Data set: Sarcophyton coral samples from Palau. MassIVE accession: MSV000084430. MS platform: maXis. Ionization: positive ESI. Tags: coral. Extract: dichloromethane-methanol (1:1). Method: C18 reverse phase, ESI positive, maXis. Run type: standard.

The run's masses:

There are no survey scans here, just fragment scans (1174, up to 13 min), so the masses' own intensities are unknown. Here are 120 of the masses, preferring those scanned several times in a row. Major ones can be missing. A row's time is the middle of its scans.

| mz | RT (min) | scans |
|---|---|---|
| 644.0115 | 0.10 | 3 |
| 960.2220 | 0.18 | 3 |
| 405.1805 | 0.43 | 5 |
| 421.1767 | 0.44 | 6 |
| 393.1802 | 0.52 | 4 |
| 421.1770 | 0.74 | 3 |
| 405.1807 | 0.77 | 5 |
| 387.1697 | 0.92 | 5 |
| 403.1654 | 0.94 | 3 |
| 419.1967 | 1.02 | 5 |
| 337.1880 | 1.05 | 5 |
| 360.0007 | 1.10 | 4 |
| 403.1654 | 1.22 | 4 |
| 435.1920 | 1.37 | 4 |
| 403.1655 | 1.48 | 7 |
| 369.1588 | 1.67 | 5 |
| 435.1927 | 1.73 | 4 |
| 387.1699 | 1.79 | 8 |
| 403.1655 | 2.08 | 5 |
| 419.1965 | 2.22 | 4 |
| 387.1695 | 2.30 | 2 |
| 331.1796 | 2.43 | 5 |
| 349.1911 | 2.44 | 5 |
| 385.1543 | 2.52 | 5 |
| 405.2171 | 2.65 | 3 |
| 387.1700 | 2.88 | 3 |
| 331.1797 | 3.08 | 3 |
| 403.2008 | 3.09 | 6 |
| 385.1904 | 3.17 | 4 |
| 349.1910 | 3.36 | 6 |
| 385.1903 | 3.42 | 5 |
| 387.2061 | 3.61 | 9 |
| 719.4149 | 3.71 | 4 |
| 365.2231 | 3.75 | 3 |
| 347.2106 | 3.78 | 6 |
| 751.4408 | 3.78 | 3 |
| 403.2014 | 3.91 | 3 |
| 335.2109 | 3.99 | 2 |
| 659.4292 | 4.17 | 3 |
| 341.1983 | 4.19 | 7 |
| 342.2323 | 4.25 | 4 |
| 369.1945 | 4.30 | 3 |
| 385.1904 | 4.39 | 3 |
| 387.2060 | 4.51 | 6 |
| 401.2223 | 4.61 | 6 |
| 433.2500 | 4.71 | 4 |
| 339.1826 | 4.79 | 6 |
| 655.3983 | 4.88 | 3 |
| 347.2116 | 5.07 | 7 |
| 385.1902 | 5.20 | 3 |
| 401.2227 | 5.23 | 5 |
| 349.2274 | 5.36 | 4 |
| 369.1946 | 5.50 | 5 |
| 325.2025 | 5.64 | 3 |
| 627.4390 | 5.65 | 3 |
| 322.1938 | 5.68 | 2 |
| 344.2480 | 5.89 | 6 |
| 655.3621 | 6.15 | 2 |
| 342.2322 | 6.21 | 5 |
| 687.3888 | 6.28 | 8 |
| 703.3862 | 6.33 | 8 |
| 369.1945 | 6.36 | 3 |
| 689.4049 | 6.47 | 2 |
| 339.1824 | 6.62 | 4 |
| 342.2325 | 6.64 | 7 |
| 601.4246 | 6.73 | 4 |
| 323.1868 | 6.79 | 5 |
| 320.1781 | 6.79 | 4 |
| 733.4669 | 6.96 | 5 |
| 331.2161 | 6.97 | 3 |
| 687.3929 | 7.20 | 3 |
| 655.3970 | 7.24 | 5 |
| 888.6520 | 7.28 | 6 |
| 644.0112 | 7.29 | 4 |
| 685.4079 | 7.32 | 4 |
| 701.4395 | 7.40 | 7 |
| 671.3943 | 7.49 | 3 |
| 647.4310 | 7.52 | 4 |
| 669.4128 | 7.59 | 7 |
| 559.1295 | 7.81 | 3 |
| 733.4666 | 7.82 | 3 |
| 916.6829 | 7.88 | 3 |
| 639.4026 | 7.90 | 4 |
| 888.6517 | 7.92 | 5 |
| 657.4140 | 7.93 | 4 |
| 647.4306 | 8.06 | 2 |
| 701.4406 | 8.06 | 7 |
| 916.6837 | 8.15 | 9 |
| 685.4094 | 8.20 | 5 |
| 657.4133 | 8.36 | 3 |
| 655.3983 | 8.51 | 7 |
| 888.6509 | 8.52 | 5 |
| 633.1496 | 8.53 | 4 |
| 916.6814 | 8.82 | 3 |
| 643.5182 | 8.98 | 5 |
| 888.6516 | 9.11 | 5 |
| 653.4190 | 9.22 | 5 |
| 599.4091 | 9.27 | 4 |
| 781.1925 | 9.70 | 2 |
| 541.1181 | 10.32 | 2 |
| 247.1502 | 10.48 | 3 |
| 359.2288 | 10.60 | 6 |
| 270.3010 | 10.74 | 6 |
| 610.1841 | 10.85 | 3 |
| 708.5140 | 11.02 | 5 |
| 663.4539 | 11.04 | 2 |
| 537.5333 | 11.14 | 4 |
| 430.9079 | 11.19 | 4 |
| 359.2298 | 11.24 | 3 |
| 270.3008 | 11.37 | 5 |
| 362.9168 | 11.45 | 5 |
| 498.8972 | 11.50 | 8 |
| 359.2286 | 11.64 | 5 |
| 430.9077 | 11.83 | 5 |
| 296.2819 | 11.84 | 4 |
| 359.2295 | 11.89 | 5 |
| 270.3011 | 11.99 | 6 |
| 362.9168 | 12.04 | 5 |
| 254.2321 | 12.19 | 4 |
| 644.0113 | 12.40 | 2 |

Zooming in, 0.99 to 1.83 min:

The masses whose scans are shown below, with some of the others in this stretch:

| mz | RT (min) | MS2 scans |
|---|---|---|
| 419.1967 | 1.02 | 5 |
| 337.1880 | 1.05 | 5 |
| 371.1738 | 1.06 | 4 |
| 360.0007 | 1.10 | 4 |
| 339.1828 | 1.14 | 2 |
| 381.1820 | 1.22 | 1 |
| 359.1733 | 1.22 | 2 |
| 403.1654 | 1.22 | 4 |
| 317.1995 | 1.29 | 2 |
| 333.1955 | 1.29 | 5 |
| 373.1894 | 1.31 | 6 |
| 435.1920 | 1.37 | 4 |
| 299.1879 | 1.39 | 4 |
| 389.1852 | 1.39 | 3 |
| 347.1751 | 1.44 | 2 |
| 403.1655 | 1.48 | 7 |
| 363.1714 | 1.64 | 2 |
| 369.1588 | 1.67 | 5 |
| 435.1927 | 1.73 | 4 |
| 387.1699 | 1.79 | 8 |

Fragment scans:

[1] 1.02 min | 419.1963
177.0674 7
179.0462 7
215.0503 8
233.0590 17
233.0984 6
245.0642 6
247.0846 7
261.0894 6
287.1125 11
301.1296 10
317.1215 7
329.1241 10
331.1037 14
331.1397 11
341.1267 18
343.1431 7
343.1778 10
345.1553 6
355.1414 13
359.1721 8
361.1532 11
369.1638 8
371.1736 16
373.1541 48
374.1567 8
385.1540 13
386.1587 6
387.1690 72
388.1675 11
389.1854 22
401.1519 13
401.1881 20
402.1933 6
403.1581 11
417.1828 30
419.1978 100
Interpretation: Best ion formula, uncertain: C25H27N2O4+. This scan alone may not settle the call.

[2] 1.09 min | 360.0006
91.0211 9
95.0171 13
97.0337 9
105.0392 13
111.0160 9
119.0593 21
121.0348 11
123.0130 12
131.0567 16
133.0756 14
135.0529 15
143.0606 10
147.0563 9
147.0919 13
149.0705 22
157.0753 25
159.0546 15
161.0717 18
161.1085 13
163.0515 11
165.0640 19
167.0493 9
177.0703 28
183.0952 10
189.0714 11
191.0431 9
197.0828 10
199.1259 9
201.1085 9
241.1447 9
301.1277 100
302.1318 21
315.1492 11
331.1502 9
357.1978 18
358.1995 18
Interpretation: Low-mass fragments fit 147.0919 C9H11N2+, 143.0606 C9H7N2+, 133.0756 C8H9N2+. No formula scored well. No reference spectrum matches.

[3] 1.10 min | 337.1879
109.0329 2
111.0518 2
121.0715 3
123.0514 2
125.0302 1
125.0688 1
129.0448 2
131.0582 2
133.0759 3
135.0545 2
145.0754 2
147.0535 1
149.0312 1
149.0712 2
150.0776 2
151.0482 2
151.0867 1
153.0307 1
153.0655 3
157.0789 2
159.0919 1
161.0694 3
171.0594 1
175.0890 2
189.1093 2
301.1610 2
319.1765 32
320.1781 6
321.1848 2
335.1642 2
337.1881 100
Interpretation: C16H25N4O4+; most likely C16H24N4O4 as [M+H]+. No structure assigned.
Assigned peaks:
- 129.0448 C8H5N2+
- 133.0759 C8H9N2+
- 135.0545 C7H7N2O+
- 145.0754 C9H9N2+
- 151.0867 C8H11N2O+
- 153.0655 C7H9N2O2+
- 159.0919 C10H11N2+
- 319.1765 C16H23N4O3+ (H2O lost)
- 337.1881 C16H25N4O4+ precursor

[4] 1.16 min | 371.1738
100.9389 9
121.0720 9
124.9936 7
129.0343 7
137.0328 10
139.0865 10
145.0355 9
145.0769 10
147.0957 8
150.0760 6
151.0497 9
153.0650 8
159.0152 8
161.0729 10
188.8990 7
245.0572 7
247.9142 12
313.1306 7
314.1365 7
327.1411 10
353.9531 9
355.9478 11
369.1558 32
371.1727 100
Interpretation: Low-mass fragments fit 150.0760 C5H12NO4+, 139.0865 C7H11N2O+. No formula scored well. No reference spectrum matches.

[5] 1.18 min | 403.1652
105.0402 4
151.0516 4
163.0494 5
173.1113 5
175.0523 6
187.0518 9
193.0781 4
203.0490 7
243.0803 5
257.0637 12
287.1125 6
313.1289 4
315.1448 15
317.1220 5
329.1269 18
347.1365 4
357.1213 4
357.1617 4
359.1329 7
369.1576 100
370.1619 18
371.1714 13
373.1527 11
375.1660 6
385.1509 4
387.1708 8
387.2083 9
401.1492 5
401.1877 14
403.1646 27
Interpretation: Precursor loses CH2O to 373.1527. No formula scored well. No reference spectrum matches.

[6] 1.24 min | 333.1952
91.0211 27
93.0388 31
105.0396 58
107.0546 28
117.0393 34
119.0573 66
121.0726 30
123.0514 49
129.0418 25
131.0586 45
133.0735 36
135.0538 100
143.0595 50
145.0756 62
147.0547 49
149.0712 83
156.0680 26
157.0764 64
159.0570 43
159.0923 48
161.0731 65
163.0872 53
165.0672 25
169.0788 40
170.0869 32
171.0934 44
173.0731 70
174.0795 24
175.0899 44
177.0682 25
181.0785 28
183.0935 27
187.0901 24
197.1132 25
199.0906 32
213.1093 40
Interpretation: Low-mass fragments fit 159.0923 C10H11N2+, 157.0764 C10H9N2+, 145.0756 C9H9N2+. No formula scored well. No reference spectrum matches.

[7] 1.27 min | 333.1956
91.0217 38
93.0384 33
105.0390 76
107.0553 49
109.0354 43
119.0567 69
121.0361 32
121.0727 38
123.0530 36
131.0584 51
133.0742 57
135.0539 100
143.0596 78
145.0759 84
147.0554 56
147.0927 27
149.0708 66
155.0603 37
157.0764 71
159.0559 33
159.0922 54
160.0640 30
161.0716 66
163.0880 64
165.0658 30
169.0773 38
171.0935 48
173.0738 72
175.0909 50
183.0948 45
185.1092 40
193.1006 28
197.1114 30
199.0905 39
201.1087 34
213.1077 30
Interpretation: Low-mass fragments fit 159.0922 C10H11N2+, 157.0764 C10H9N2+, 145.0759 C9H9N2+. No formula scored well. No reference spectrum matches.

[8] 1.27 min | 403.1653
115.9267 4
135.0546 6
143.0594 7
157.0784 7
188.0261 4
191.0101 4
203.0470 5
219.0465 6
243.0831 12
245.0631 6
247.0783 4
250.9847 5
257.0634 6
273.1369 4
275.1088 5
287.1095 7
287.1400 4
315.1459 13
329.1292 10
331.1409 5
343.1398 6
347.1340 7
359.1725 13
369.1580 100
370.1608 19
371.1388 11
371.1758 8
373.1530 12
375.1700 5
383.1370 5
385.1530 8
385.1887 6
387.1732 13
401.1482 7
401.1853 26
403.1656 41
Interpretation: Precursor loses CH2O to 373.1530, CH4O to 371.1388. Candidate ion formulas, none certain: C16H27N4O6S+, score 0.18. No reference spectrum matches.

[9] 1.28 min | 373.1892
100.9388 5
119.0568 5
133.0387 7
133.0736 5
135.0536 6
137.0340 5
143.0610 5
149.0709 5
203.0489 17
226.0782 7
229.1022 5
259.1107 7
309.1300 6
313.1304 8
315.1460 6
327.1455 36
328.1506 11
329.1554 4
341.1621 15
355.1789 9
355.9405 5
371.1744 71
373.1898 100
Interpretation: Precursor loses H2O to 355.1789, CH4O to 341.1621. Low-mass fragments fit 137.0340 C6H5N2O2+. No formula scored well. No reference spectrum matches.

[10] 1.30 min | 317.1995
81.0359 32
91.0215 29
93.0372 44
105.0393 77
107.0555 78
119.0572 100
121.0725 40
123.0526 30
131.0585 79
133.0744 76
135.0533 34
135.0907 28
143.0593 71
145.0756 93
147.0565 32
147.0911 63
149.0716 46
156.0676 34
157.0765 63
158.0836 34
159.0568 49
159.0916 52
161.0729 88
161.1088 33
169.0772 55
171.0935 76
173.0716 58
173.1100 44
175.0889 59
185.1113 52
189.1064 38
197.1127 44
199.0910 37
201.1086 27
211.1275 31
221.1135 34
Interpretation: Low-mass fragments fit 159.0916 C10H11N2+, 157.0765 C10H9N2+, 147.0911 C9H11N2+, 145.0756 C9H9N2+. No formula scored well. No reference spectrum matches.

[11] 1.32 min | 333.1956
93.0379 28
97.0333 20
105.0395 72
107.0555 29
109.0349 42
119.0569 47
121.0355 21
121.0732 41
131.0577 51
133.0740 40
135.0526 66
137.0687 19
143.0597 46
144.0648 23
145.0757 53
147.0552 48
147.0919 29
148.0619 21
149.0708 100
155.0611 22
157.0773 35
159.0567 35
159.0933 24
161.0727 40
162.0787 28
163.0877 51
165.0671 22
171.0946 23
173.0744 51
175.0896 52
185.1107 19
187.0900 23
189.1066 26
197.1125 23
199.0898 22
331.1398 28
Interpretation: Low-mass fragments fit 147.0919 C9H11N2+, 145.0757 C9H9N2+. No formula scored well. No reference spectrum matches.

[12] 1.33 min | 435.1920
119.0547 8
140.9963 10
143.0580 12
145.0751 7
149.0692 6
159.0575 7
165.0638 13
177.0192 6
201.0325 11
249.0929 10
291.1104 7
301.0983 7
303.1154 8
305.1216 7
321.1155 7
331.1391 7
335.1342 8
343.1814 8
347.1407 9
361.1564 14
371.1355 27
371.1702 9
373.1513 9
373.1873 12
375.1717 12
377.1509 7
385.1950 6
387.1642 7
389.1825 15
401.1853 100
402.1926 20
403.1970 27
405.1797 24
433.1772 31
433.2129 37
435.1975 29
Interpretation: Best ion formula, uncertain: C25H27N2O5+.

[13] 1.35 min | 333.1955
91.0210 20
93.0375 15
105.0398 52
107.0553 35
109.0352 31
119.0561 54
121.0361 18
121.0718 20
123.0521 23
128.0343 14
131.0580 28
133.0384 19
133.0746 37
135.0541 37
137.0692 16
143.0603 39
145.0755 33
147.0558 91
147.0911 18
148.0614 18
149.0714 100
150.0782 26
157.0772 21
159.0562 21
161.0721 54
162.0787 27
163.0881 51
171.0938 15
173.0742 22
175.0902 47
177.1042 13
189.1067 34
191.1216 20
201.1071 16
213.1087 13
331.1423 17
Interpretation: Low-mass fragments fit 147.0911 C9H11N2+, 145.0755 C9H9N2+, 143.0603 C9H7N2+, 128.0343 C5H6NO3+. No formula scored well. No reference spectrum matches.

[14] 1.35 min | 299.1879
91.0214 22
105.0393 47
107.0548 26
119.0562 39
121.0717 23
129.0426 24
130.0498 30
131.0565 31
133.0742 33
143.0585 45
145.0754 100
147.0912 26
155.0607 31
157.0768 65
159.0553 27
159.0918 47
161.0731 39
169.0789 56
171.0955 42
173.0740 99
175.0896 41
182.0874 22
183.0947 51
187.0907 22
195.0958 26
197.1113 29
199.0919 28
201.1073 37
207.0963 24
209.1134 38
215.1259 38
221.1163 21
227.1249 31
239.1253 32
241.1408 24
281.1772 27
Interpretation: Precursor loses H2O to 281.1772. Low-mass fragments fit 159.0918 C10H11N2+, 155.0607 C10H7N2+, 147.0912 C9H11N2+. No formula scored well. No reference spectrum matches.

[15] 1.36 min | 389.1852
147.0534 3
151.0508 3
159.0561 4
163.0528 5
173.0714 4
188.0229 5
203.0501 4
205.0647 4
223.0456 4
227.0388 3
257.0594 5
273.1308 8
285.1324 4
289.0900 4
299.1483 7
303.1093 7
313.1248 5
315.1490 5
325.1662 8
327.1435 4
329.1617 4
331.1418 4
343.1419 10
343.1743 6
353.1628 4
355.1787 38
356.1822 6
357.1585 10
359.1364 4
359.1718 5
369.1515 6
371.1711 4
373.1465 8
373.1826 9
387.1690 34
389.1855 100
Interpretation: Best ion formula, uncertain: C19H26ClN6O+. This scan alone may not settle the call.

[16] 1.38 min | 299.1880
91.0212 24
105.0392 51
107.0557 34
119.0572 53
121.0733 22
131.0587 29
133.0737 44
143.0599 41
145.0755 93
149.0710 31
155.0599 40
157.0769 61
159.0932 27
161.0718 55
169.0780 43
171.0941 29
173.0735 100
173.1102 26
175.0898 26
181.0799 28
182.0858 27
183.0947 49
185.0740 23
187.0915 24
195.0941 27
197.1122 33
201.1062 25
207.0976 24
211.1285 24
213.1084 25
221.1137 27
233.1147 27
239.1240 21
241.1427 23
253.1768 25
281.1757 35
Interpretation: Low-mass fragments fit 145.0755 C9H9N2+, 143.0599 C9H7N2+. No formula scored well. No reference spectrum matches.

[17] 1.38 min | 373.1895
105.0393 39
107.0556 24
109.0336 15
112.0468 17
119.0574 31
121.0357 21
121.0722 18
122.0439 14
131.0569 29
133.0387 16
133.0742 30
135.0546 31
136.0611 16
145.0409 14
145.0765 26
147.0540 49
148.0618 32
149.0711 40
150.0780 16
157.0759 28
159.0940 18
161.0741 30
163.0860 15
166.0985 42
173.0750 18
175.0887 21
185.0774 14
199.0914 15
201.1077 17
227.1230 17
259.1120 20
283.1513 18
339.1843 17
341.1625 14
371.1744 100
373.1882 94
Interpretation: Precursor loses CH4O to 341.1625. Low-mass fragments fit 157.0759 C10H9N2+, 148.0618 C6H6N5+, 145.0765 C9H9N2+. No formula scored well. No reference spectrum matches.

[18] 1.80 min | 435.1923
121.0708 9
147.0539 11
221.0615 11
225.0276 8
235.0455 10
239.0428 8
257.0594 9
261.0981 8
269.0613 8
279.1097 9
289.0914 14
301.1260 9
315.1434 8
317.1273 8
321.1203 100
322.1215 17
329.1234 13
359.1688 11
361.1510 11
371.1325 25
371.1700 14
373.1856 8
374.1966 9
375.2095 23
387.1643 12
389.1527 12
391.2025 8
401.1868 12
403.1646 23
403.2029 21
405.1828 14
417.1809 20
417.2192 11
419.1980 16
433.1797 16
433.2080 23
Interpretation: Best ion formula, uncertain: C25H27N2O5+.

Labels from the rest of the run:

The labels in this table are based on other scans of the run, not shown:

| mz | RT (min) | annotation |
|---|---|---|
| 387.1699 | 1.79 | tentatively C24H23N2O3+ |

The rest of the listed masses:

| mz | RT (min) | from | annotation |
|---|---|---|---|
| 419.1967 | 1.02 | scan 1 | tentatively C25H27N2O4+ |
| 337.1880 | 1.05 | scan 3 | probably C16H24N4O4 [M+H]+ |
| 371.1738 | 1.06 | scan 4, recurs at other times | no label (perhaps background, or a peak's tail) |
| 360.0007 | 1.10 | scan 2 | no label |
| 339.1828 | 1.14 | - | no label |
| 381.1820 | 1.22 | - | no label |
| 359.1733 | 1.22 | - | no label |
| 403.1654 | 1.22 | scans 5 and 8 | no label |
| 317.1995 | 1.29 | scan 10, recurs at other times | no label (perhaps background, or a peak's tail) |
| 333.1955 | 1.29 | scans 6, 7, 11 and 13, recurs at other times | no label (perhaps background, or a peak's tail) |
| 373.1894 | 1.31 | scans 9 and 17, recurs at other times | no label (perhaps background, or a peak's tail) |
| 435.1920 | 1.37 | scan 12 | tentatively C25H27N2O5+ |
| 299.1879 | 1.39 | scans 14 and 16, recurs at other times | no label (perhaps background, or a peak's tail) |
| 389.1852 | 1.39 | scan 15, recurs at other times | tentatively C19H26ClN6O+ (perhaps background, or a peak's tail) |
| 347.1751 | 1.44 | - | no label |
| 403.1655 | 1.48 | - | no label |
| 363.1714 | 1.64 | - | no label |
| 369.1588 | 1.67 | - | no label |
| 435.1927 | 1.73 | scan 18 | tentatively C25H27N2O5+ |